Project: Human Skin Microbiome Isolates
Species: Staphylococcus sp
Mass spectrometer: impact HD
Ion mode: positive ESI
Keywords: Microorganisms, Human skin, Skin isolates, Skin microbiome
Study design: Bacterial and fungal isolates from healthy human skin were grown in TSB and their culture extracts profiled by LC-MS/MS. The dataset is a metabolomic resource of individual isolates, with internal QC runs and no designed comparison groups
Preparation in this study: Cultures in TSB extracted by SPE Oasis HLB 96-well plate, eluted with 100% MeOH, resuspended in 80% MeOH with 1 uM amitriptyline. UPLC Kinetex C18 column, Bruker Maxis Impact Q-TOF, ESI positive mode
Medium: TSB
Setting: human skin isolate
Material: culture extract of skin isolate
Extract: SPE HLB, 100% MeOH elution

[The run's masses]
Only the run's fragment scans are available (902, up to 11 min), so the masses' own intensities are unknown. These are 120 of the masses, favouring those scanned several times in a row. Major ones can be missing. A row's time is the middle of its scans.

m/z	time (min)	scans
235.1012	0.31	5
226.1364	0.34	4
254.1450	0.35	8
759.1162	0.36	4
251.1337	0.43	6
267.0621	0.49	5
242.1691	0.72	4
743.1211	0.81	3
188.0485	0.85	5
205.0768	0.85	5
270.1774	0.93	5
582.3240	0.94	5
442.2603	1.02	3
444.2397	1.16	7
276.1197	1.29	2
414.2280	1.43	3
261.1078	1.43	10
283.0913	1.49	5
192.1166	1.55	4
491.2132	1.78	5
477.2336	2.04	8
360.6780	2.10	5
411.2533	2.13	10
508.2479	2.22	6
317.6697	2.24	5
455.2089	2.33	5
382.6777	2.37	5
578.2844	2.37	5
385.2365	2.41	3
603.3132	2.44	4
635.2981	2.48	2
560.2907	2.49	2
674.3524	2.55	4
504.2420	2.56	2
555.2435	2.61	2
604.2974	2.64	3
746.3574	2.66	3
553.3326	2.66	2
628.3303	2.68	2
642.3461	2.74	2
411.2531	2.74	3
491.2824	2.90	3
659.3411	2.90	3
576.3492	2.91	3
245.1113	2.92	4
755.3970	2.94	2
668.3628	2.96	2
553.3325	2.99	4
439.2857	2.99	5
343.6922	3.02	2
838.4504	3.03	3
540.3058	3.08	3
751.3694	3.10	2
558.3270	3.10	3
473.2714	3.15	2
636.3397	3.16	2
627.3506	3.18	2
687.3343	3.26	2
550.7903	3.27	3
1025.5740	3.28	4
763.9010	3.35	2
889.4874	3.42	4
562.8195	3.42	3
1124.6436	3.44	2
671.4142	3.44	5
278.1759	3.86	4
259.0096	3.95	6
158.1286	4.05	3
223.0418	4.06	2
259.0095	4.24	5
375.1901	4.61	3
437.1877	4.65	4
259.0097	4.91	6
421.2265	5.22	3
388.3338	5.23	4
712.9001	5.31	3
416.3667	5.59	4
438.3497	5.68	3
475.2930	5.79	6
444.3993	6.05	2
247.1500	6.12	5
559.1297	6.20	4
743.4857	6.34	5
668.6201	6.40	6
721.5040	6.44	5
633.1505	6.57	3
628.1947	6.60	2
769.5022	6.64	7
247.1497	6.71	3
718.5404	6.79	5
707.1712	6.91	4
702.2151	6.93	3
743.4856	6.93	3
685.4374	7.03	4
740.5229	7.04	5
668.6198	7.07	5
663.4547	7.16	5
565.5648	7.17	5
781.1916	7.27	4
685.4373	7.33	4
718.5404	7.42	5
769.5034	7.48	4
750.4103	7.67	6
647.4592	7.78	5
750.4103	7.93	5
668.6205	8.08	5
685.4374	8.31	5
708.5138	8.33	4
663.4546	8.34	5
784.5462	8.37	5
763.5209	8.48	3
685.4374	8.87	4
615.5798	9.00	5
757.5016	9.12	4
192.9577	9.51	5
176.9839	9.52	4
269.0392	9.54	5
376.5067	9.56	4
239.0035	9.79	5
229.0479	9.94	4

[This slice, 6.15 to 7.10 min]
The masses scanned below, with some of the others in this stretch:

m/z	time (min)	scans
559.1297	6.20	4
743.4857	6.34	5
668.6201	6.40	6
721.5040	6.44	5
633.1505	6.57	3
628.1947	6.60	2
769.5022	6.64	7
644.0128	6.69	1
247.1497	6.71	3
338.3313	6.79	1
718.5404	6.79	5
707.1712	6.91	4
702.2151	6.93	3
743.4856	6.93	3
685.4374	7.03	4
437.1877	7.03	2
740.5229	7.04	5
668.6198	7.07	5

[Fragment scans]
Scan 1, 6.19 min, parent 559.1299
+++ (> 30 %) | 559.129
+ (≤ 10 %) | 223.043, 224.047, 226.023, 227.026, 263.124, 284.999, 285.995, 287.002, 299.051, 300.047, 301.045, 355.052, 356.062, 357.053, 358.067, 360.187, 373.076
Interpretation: Ion formula probably C26H25ClN6NaO3S+. This scan alone may not settle the call. (p = 0.69).
Candidates for C26H25ClN6O3S [M+Na]+, with the chance of each: N#CCCN(C1CCCC1)S(=O)(=O)c1ccc(Nc2ncc3c(n2)-c2ccc(Cl)cc2NC(=O)C3)cc1: 8%; [C-]#[N+]CCN(C1CCCC1)S(=O)(=O)c1ccc(Nc2ncc3c(n2)-c2ccc(Cl)cc2NC(=O)C3)cc1: 3%; something else: 89%
Peaks: 559.129 precursor; 356.062 C18H15ClN3OS+; 223.043 C11H11O3S+

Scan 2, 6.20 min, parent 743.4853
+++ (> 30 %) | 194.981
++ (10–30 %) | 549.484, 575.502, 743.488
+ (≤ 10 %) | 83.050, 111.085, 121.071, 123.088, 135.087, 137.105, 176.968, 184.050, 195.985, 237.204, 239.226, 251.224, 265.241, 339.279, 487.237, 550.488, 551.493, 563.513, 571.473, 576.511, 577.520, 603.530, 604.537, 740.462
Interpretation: Ion formula probably C38H73NaO10P+.
Peaks: 743.488 precursor; 549.484 C33H66NaO4+

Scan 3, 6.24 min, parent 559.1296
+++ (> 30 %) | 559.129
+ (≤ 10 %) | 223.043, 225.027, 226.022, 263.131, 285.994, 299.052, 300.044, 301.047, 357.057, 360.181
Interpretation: Ion formula probably C26H25ClN6NaO3S+. This scan alone may not settle the call. (p = 0.69).
Candidates for C26H25ClN6O3S [M+Na]+, with the chance of each: N#CCCN(C1CCCC1)S(=O)(=O)c1ccc(Nc2ncc3c(n2)-c2ccc(Cl)cc2NC(=O)C3)cc1: 8%; [C-]#[N+]CCN(C1CCCC1)S(=O)(=O)c1ccc(Nc2ncc3c(n2)-c2ccc(Cl)cc2NC(=O)C3)cc1: 3%; something else: 89%
Peaks: 559.129 precursor; 360.181 C21H22N5O+; 299.052 C20H11OS+; 263.131 C15H20ClN2+; 226.022 C9H5N3NaO3+; 225.027 C10H6N2NaO3+; 223.043 C11H11O3S+

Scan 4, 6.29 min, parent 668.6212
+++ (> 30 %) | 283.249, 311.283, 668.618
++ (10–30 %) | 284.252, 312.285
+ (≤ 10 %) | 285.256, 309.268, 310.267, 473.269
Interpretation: Ion formula probably C41H82NO5+. This scan alone may not settle the call.

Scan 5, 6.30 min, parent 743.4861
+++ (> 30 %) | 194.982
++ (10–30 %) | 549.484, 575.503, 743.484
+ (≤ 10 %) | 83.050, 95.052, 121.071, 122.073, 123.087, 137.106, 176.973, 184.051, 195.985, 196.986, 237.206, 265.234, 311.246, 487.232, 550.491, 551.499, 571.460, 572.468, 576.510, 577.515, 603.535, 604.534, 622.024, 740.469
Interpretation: Ion formula probably C38H73NaO10P+.
Peaks: 743.484 precursor; 575.503 C37H67O4+; 549.484 C33H66NaO4+

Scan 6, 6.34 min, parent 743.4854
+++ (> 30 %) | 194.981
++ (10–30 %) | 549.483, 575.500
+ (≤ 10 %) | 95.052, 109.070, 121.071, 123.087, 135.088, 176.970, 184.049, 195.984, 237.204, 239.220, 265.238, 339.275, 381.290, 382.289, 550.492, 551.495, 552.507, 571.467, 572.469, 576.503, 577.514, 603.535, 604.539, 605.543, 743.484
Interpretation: Ion formula probably C38H73NaO10P+.
Peaks: 743.484 precursor; 575.500 C35H68NaO4+

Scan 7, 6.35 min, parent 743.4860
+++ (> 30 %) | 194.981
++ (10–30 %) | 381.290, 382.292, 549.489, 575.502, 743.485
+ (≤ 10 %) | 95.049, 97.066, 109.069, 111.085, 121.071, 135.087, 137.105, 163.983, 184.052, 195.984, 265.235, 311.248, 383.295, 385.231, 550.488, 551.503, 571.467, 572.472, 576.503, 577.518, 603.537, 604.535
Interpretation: Ion formula probably C38H73NaO10P+.
Peaks: 743.485 precursor; 549.489 C35H65O4+

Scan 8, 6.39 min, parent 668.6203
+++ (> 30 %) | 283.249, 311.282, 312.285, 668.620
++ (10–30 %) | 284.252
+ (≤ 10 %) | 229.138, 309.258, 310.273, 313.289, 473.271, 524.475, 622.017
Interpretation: Ion formula probably C41H82NO5+. This scan alone may not settle the call.

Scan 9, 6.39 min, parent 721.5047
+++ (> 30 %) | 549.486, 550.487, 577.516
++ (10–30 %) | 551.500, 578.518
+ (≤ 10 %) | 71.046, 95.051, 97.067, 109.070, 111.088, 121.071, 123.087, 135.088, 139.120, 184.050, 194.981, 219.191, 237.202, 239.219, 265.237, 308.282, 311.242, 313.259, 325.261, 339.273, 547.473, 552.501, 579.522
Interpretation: Composition C38H74O10P+; not identified further.

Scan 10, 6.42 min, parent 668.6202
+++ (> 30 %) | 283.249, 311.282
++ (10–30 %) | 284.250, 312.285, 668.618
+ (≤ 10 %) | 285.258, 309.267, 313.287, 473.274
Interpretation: Ion formula probably C41H82NO5+. This scan alone may not settle the call.

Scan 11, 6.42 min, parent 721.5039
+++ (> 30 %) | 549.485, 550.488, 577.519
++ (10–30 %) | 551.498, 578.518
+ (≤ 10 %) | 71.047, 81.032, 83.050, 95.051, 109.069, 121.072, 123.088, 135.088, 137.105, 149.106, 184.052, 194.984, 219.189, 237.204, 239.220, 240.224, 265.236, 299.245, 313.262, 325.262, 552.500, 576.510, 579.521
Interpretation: Composition C38H74O10P+; not identified further.

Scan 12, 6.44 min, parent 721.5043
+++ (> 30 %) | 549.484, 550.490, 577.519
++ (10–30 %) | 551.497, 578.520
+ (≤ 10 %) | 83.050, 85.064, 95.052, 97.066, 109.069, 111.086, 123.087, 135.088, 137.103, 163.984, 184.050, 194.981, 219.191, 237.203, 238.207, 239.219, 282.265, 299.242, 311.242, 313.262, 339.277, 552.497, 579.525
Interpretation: Composition C38H74O10P+; not identified further.

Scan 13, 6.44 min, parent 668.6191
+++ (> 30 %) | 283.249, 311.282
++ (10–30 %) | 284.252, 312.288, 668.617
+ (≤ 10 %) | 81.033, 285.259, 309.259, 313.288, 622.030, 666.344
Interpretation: Ion formula probably C41H82NO5+. This scan alone may not settle the call.

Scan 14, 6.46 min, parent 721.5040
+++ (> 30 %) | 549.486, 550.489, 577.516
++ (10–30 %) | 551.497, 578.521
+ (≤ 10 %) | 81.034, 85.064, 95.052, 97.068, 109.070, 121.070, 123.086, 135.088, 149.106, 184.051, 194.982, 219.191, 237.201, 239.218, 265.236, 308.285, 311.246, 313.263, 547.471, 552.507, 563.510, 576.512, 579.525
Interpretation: Likely formula C38H73O10P ([M+H]+, ion C38H74O10P+).

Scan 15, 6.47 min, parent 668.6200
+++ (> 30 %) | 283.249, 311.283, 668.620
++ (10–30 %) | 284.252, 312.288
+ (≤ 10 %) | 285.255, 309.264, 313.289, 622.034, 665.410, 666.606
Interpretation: Ion formula probably C41H82NO5+. This scan alone may not settle the call.

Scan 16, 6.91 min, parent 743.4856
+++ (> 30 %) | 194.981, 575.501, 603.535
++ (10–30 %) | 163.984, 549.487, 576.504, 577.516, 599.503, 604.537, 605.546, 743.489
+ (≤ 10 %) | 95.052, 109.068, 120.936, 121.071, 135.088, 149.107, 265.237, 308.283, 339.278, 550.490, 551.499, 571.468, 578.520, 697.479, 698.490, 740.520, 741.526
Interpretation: Ion formula probably C38H73NaO10P+.
Peaks: 743.489 precursor; 697.479 C37H71NaO8P+ (CH2O2 lost); 599.503 C37H68NaO4+; 577.516 C35H70NaO4+; 575.501 C35H68NaO4+; 551.499 C33H68NaO4+

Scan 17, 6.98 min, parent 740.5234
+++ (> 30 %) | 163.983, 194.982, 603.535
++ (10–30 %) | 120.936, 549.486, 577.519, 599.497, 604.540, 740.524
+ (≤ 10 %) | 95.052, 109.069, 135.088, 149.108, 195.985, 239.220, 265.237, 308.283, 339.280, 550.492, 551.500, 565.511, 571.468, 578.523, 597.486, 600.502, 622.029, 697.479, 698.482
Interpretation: A weak lead: PE 34:1, C39H76NO8P, [M+Na]+. Another ion of the same compound would help confirm this. (p = 0.59).
Peaks: 740.524 precursor; 697.479 C37H71NaO8P+ (C2H5N lost); 577.519 C37H69O4+; 571.468 C35H64NaO4+; 551.500 C33H68NaO4+

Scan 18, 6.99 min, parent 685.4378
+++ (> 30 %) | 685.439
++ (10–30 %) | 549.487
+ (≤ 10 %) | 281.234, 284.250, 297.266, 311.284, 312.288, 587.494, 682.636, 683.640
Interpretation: Composition C42H63NaO4P+; not identified further. Another ion of the same compound would help confirm this.

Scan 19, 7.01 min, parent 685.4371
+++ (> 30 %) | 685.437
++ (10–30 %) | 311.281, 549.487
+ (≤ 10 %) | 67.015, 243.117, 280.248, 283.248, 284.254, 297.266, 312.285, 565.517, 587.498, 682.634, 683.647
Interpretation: Composition C42H63NaO4P+; not identified further. Another ion of the same compound would help confirm this.

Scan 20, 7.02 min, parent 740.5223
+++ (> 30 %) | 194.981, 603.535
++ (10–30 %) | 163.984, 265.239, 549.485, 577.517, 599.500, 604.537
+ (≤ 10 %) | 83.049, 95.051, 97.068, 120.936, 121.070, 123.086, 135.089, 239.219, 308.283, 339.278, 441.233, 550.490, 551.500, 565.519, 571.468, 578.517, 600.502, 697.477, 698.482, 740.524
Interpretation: A weak lead: PE 34:1, C39H76NO8P, [M+Na]+. Another ion of the same compound would help confirm this. (p = 0.65).
Peaks: 740.524 precursor; 697.477 C37H71NaO8P+ (C2H5N lost); 599.500 C37H68NaO4+; 571.468 C35H64NaO4+; 565.519 C36H69O4+; 551.500 C33H68NaO4+; 549.485 C33H66NaO4+

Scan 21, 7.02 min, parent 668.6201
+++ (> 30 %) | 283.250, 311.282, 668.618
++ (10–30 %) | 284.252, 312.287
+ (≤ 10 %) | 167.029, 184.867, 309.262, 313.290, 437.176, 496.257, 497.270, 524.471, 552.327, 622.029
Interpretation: Ion formula probably C41H82NO5+. This spectrum alone may not be enough to confirm it. (p = 0.73)

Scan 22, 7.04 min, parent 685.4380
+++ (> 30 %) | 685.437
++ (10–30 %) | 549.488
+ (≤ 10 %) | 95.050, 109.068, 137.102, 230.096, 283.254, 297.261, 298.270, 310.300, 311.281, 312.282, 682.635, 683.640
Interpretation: Ion formula probably C37H67O7P2+. This scan alone may not settle the call.

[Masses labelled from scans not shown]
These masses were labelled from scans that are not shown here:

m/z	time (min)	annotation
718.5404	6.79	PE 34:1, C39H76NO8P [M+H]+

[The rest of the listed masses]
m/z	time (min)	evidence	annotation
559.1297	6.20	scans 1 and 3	tentatively C26H25ClN6NaO3S+
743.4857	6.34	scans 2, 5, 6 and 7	tentatively C38H73NaO10P+
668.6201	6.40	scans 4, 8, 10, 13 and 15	tentatively C41H82NO5+
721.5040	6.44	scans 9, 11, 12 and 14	probably C38H73O10P [M+H]+
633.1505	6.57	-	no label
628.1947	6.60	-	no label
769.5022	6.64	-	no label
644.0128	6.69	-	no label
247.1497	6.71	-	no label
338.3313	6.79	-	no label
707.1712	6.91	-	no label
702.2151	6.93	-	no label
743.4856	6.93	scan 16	tentatively C38H73NaO10P+
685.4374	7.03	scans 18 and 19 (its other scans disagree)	probably C42H63NaO4P+
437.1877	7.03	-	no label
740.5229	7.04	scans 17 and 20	tentatively PE 34:1, C39H76NO8P [M+Na]+
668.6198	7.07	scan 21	tentatively C41H82NO5+